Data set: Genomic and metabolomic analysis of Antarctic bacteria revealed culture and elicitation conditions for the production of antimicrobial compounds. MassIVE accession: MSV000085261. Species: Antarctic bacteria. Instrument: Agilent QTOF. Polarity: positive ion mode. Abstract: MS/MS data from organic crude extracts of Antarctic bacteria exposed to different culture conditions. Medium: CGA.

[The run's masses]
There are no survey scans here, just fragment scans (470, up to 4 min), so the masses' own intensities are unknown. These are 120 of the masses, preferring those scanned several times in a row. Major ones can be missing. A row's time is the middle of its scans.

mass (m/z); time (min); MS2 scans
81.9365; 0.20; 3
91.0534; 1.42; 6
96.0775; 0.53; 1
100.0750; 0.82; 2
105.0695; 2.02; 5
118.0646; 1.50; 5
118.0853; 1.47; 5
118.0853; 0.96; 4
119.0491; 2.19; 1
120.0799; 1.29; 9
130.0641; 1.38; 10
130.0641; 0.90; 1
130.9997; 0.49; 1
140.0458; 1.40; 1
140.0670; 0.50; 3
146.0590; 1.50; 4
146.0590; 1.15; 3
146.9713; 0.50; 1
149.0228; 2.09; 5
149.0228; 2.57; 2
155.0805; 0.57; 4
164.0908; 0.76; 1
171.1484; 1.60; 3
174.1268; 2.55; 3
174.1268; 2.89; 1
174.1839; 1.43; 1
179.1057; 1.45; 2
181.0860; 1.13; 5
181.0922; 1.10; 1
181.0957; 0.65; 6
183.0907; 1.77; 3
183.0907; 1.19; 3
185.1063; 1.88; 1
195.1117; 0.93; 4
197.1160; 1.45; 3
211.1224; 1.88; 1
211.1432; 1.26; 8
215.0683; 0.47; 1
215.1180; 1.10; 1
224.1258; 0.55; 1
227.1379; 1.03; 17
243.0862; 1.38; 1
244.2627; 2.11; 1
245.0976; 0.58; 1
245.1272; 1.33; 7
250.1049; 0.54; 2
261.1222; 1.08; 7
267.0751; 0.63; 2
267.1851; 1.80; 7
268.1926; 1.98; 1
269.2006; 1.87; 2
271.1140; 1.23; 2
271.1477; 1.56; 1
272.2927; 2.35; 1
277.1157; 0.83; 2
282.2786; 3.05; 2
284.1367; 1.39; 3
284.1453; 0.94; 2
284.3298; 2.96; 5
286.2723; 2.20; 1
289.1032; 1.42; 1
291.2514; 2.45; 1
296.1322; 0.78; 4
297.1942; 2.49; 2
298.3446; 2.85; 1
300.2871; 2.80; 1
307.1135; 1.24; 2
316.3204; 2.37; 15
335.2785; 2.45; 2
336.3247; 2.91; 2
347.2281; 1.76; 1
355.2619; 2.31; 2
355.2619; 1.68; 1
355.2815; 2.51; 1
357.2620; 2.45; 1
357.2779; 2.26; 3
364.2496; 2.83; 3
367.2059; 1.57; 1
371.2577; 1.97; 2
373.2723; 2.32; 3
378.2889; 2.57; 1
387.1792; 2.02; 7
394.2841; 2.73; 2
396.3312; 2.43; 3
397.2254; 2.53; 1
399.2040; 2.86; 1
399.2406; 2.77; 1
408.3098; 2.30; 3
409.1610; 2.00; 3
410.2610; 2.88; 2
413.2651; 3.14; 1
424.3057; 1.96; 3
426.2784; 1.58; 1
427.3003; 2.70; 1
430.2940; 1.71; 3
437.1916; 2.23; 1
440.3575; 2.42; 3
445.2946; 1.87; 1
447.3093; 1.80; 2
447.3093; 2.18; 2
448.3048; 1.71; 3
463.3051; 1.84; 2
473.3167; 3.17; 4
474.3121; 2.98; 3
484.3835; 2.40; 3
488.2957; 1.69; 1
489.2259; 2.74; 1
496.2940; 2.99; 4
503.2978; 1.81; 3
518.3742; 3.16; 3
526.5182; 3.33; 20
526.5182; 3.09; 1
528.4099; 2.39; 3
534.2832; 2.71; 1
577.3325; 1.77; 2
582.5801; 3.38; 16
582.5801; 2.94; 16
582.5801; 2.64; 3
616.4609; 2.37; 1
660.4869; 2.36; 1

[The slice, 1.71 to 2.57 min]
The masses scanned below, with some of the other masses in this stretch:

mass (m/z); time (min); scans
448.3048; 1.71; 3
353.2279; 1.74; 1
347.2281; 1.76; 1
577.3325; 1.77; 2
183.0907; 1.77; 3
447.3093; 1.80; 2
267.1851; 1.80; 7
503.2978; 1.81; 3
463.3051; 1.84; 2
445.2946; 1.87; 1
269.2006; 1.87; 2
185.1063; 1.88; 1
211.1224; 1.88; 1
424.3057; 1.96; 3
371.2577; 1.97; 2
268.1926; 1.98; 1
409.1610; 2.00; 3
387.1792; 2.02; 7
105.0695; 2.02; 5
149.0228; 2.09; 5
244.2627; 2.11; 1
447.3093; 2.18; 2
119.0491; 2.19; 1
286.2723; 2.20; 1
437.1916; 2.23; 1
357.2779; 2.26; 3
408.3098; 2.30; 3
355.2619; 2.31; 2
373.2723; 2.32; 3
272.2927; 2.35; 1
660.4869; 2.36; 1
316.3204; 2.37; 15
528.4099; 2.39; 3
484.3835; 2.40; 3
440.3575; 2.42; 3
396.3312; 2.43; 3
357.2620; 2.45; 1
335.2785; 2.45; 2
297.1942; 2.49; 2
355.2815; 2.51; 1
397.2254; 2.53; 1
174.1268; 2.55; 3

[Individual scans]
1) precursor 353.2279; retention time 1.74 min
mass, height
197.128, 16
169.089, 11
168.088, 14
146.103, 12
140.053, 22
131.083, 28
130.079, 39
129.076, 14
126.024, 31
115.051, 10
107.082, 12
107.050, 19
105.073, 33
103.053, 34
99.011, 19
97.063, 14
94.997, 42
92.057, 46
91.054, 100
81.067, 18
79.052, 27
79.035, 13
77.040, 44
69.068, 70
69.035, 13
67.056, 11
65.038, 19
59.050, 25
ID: Best ion formula, uncertain: C20H33O5+. A better scan would help confirm this. Estimated probability 0.75.
Annotated peaks:
m/z 107.050 C7H7O+
m/z 103.053 C8H7+
m/z 97.063 C6H9O+
m/z 91.054 C7H7+
m/z 77.040 C6H5+
m/z 69.068 C5H9+
m/z 69.035 C4H5O+
m/z 65.038 C5H5+
m/z 59.050 C3H7O+

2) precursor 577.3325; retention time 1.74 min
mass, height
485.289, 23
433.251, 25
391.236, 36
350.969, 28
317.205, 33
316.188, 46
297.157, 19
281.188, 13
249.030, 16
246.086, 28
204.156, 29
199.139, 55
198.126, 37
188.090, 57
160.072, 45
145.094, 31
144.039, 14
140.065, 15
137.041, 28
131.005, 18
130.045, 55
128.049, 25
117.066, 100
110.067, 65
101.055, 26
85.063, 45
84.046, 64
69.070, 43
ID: Fragments with one fitting formula: 84.046 C4H6NO+, 69.070 C5H9+. Often a marker: 84.046 (glutamate or glutamine fragment); isomers are possible.

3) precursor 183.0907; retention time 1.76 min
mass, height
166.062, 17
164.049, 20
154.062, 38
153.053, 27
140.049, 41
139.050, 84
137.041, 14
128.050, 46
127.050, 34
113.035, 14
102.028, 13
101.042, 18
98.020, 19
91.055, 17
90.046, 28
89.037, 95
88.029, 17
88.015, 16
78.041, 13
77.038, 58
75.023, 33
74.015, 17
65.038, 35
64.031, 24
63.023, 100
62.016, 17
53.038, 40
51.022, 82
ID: Likely formula C12H10N2 ([M+H]+, ion C12H11N2+). Estimated probability 0.96.
Ranked candidates for C12H10N2 [M+H]+:
5,10-dihydrophenazine, c1ccc2c(c1)Nc1ccccc1N2 (0.07)
9H-carbazol-3-amine, Nc1ccc2[nH]c3ccccc3c2c1 (0.05)
something else (0.88)
Annotated peaks:
m/z 140.049 C10H6N+ loss of C2H5N
m/z 128.050 C9H6N+ loss of C3H5N
m/z 91.055 C7H7+ loss of C5H4N2
m/z 89.037 C7H5+ loss of C5H6N2
m/z 77.038 C6H5+
m/z 65.038 C5H5+
m/z 63.023 C5H3+
m/z 53.038 C4H5+
m/z 51.022 C4H3+

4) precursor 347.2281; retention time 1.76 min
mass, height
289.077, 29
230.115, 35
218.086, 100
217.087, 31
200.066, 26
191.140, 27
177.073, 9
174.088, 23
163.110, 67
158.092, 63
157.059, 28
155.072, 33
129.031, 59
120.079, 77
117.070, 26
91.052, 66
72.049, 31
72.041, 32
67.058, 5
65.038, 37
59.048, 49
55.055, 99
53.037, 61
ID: Fragments with one fitting formula: 117.070 C9H9+, 59.048 C3H7O+, 55.055 C4H7+.

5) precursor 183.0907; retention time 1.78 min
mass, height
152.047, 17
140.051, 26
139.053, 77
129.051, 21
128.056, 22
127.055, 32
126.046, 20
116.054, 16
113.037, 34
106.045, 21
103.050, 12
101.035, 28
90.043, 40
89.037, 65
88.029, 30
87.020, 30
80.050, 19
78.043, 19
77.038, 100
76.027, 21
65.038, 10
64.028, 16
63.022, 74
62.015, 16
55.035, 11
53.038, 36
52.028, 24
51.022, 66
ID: Likely formula C12H10N2 ([M+H]+, ion C12H11N2+). Estimated probability 0.97.
Ranked candidates for C12H10N2 [M+H]+:
5,10-dihydrophenazine, c1ccc2c(c1)Nc1ccccc1N2 (0.07)
9H-carbazol-3-amine, Nc1ccc2[nH]c3ccccc3c2c1 (0.05)
something else (0.88)
Annotated peaks:
m/z 139.053 C11H7+ loss of CH4N2
m/z 127.055 C10H7+ loss of C2H4N2
m/z 113.037 C9H5+ loss of C3H6N2
m/z 89.037 C7H5+ loss of C5H6N2
m/z 80.050 C5H6N+
m/z 77.038 C6H5+
m/z 65.038 C5H5+
m/z 63.022 C5H3+
m/z 53.038 C4H5+
m/z 51.022 C4H3+

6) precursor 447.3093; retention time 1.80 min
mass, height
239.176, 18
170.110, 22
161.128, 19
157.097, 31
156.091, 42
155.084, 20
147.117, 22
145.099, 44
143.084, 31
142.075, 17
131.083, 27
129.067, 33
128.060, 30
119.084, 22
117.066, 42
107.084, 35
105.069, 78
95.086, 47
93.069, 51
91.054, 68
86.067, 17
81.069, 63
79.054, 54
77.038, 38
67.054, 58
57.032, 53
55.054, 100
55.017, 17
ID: Likely formula C27H42O5 ([M+H]+, ion C27H43O5+). Estimated probability 0.85.
Annotated peaks:
m/z 155.084 C12H11+
m/z 147.117 C11H15+
m/z 145.099 C11H13+
m/z 143.084 C11H11+
m/z 119.084 C9H11+
m/z 107.084 C8H11+
m/z 105.069 C8H9+
m/z 95.086 C7H11+
m/z 93.069 C7H9+
m/z 91.054 C7H7+
m/z 81.069 C6H9+
m/z 79.054 C6H7+
m/z 77.038 C6H5+
m/z 67.054 C5H7+
m/z 57.032 C3H5O+
m/z 55.054 C4H7+
m/z 55.017 C3H3O+

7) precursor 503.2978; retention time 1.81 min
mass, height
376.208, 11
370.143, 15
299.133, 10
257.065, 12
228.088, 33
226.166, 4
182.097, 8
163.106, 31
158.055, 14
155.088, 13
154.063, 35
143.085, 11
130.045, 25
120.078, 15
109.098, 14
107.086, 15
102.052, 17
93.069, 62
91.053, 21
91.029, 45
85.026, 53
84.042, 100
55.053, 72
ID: Ion formula C29H43O7+; adduct and structure open. Another ion of the same compound would help confirm this.

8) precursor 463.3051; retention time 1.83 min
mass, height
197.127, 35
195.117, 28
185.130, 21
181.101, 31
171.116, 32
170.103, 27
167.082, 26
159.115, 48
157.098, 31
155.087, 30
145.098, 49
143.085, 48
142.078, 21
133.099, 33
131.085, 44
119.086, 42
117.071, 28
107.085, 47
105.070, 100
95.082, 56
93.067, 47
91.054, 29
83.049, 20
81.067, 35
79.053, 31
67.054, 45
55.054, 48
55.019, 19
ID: Best ion formula, uncertain: C27H43O6+. A better scan would help confirm this. Estimated probability 0.82.
Annotated peaks:
m/z 195.117 C15H15+
m/z 181.101 C14H13+
m/z 171.116 C13H15+
m/z 159.115 C12H15+
m/z 155.087 C12H11+
m/z 143.085 C11H11+
m/z 133.099 C10H13+
m/z 131.085 C10H11+
m/z 119.086 C9H11+
m/z 107.085 C8H11+
m/z 105.070 C8H9+
m/z 91.054 C7H7+
m/z 83.049 C5H7O+
m/z 79.053 C6H7+
m/z 67.054 C5H7+
m/z 55.054 C4H7+
m/z 55.019 C3H3O+

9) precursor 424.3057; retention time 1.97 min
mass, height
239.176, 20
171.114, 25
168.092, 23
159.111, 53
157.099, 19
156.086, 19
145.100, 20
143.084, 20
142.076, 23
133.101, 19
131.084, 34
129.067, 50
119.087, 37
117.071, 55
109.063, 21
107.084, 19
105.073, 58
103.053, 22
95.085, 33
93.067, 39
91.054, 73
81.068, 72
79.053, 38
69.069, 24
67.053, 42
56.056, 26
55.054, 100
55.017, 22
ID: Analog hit: Limaprost | CCCCC(C)CC(O)C=CC1C(O)CC(=O)C1CCCCC=CC(=O)O | [M+NH4]+ | delta +26.0157 | +C2H2. 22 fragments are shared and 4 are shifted. Ion C24H42NO5+, neutral C24H38O5. The formula is firmer than the structure.
Annotated peaks:
m/z 157.099 C12H13+
m/z 145.100 C11H13+
m/z 143.084 C11H11+
m/z 133.101 C10H13+
m/z 131.084 C10H11+
m/z 119.087 C9H11+
m/z 117.071 C9H9+
m/z 107.084 C8H11+
m/z 95.085 C7H11+
m/z 91.054 C7H7+
m/z 81.068 C6H9+
m/z 79.053 C6H7+
m/z 69.069 C5H9+
m/z 67.053 C5H7+
m/z 55.054 C4H7+
m/z 55.017 C3H3O+

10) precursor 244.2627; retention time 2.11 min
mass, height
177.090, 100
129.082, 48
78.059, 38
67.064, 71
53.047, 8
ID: Best ion formula, uncertain: C15H34NO+. Some main peaks are unassigned, so the spectrum may be mixed.

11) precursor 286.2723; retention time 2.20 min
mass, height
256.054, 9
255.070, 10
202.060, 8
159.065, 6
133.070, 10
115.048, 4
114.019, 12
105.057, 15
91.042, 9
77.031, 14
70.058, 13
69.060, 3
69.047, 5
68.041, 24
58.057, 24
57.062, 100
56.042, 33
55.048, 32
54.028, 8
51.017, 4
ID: Best ion formula, uncertain: C17H36NO2+. Some main peaks are unassigned, so the spectrum may be mixed.

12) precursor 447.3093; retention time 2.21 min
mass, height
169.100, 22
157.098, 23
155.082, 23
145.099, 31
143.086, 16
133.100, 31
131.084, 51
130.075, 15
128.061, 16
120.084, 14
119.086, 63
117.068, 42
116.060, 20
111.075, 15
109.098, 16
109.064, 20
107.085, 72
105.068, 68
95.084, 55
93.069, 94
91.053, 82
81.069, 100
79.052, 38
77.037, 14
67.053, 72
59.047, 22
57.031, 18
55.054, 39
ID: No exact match. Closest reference: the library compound, CC(C)CC(=O)OCC1(O)CC23CCC4C(C)(C(=O)O)CCCC4(C)C2CCC1C3 ([M+H]+ 421.2949), shifted by +26.0157 (+C2H2). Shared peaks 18, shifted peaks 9. Ion C27H43O5+, neutral C27H42O5. The scaffold is a hypothesis.
Annotated peaks:
m/z 169.100 C13H13+
m/z 143.086 C11H11+
m/z 133.100 C10H13+
m/z 131.084 C10H11+
m/z 119.086 C9H11+
m/z 117.068 C9H9+
m/z 109.064 C7H9O+
m/z 107.085 C8H11+
m/z 105.068 C8H9+
m/z 95.084 C7H11+
m/z 93.069 C7H9+
m/z 91.053 C7H7+
m/z 81.069 C6H9+
m/z 67.053 C5H7+
m/z 55.054 C4H7+

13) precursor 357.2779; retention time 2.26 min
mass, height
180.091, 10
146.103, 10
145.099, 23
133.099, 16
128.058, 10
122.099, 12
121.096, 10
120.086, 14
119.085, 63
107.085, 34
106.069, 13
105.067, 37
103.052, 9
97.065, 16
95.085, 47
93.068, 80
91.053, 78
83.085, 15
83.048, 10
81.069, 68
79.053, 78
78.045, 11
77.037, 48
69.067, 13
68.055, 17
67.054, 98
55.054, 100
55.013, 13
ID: Best ion formula, uncertain: C24H37O2+. Estimated probability 0.56.
Annotated peaks:
m/z 119.085 C9H11+
m/z 107.085 C8H11+
m/z 97.065 C6H9O+
m/z 95.085 C7H11+
m/z 91.053 C7H7+
m/z 83.085 C6H11+
m/z 83.048 C5H7O+
m/z 81.069 C6H9+
m/z 79.053 C6H7+
m/z 77.037 C6H5+
m/z 67.054 C5H7+
m/z 55.054 C4H7+

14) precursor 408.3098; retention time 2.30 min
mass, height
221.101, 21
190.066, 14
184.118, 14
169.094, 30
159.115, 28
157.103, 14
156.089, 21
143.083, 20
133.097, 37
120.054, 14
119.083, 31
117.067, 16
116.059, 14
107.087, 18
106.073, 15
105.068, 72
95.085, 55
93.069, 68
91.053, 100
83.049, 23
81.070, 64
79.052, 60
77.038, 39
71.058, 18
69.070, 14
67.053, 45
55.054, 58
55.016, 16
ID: Likely formula C24H38O4 ([M+NH4]+, ion C24H42NO4+). Estimated probability 0.71.
Annotated peaks:
m/z 159.115 C12H15+
m/z 105.068 C8H9+
m/z 95.085 C7H11+
m/z 93.069 C7H9+
m/z 91.053 C7H7+
m/z 83.049 C5H7O+
m/z 81.070 C6H9+
m/z 79.052 C6H7+
m/z 77.038 C6H5+
m/z 69.070 C5H9+
m/z 67.053 C5H7+
m/z 55.054 C4H7+
m/z 55.016 C3H3O+

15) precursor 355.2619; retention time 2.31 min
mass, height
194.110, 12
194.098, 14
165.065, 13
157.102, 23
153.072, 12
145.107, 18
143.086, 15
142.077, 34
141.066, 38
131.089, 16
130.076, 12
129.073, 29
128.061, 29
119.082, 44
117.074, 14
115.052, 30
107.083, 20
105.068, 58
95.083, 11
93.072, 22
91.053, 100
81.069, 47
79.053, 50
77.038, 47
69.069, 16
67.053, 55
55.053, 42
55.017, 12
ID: Ion formula C24H35O2+; adduct and structure open. Another ion of the same compound would help confirm this. Estimated probability 0.97.
Annotated peaks:
m/z 143.086 C11H11+
m/z 105.068 C8H9+
m/z 91.053 C7H7+
m/z 81.069 C6H9+
m/z 79.053 C6H7+
m/z 77.038 C6H5+
m/z 69.069 C5H9+
m/z 67.053 C5H7+
m/z 55.053 C4H7+
m/z 55.017 C3H3O+

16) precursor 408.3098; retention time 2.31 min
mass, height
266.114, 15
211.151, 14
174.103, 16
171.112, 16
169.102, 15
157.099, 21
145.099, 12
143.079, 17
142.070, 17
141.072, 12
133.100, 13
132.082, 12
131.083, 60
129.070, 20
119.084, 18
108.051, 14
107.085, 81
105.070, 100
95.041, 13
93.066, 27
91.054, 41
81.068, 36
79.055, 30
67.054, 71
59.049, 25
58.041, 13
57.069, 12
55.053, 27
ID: Ion formula C24H42NO4+; adduct and structure open. Estimated probability 0.98.
Annotated peaks:
m/z 169.102 C13H13+
m/z 157.099 C12H13+
m/z 145.099 C11H13+
m/z 133.100 C10H13+
m/z 129.070 C10H9+
m/z 119.084 C9H11+
m/z 107.085 C8H11+
m/z 105.070 C8H9+
m/z 91.054 C7H7+
m/z 79.055 C6H7+
m/z 67.054 C5H7+
m/z 59.049 C3H7O+
m/z 57.069 C4H9+
m/z 55.053 C4H7+

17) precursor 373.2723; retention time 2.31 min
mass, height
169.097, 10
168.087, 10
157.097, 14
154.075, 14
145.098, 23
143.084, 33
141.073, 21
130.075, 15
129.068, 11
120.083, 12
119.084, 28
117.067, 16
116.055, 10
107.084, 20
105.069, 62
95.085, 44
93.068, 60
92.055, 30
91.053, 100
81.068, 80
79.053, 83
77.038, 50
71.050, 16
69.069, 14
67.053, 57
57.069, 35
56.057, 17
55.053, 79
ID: Likely formula C24H36O3 ([M+H]+, ion C24H37O3+). Estimated probability 0.74. Likely class: Steroids and steroid derivatives.
Annotated peaks:
m/z 143.084 C11H11+
m/z 119.084 C9H11+
m/z 107.084 C8H11+
m/z 105.069 C8H9+
m/z 95.085 C7H11+
m/z 93.068 C7H9+
m/z 91.053 C7H7+
m/z 81.068 C6H9+
m/z 79.053 C6H7+
m/z 77.038 C6H5+
m/z 71.050 C4H7O+
m/z 69.069 C5H9+
m/z 67.053 C5H7+
m/z 57.069 C4H9+
m/z 55.053 C4H7+

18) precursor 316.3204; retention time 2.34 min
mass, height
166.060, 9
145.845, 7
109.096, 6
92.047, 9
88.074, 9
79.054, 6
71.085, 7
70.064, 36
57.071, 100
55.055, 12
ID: Ion formula C19H42NO2+; adduct and structure open. Estimated probability 0.98.
Annotated peaks:
m/z 79.054 C6H7+
m/z 71.085 C5H11+
m/z 57.071 C4H9+
m/z 55.055 C4H7+

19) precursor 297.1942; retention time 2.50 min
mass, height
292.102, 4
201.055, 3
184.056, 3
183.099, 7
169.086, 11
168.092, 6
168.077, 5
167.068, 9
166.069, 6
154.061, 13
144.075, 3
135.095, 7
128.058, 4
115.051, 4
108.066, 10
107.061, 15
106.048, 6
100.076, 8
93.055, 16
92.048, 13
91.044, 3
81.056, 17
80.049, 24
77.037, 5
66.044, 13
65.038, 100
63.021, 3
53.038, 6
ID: Likely formula C19H24N2O ([M+H]+, ion C19H25N2O+). Estimated probability 0.96.
Ranked candidates for C19H24N2O [M+H]+:
N-(4-anilinophenyl)heptanamide, CCCCCCC(=O)Nc1ccc(Nc2ccccc2)cc1 (0.24)
something else (0.76)
Annotated peaks:
m/z 107.061 C6H7N2+
m/z 100.076 C5H10NO+
m/z 92.048 C6H6N+
m/z 80.049 C5H6N+
m/z 77.037 C6H5+
m/z 65.038 C5H5+
m/z 53.038 C4H5+

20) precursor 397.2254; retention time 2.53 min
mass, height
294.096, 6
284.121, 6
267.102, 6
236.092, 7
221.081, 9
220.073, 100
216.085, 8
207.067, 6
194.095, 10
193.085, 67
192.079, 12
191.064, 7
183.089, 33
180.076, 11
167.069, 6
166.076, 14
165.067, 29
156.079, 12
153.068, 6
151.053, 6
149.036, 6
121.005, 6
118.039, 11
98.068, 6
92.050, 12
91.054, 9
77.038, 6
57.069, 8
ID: Fragments with one fitting formula: 92.050 C6H6N+, 91.054 C7H7+, 57.069 C4H9+.

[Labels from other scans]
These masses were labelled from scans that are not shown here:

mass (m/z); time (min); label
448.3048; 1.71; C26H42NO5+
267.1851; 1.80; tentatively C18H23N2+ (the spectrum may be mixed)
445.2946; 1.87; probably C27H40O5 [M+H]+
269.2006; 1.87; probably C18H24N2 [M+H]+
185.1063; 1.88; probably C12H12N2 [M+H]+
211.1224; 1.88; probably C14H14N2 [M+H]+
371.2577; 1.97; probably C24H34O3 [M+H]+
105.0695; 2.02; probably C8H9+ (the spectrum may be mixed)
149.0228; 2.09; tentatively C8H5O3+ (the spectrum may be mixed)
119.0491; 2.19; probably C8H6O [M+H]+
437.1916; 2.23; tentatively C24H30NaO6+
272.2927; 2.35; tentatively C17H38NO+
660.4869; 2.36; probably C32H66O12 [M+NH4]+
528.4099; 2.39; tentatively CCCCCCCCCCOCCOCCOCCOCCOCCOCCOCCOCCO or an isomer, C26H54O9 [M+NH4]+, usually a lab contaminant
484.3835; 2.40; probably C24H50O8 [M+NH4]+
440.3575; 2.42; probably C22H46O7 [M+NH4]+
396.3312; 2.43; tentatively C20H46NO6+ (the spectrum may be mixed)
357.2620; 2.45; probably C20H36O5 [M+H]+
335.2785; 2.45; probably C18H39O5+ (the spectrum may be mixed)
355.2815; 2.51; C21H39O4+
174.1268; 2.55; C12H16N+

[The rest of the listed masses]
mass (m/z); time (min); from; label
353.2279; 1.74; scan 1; tentatively C20H33O5+
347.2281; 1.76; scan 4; no label
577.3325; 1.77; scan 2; no label
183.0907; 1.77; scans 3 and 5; probably C12H10N2 [M+H]+
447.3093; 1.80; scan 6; probably C27H42O5 [M+H]+
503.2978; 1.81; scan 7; probably C29H43O7+
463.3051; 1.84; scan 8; tentatively C27H43O6+
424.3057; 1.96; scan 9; probably C24H38O5 [M+NH4]+
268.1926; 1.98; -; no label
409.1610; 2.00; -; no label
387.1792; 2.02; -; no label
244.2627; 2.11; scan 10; tentatively C15H34NO+ (the spectrum may be mixed)
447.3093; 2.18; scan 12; probably C27H42O5 [M+H]+
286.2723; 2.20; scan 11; tentatively C17H36NO2+ (the spectrum may be mixed)
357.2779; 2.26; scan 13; tentatively C24H37O2+
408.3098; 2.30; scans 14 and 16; probably C24H38O4 [M+NH4]+
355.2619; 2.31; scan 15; probably C24H35O2+
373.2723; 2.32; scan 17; probably C24H36O3 [M+H]+
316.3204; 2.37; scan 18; C19H42NO2+
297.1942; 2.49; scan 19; probably C19H24N2O [M+H]+
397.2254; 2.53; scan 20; no label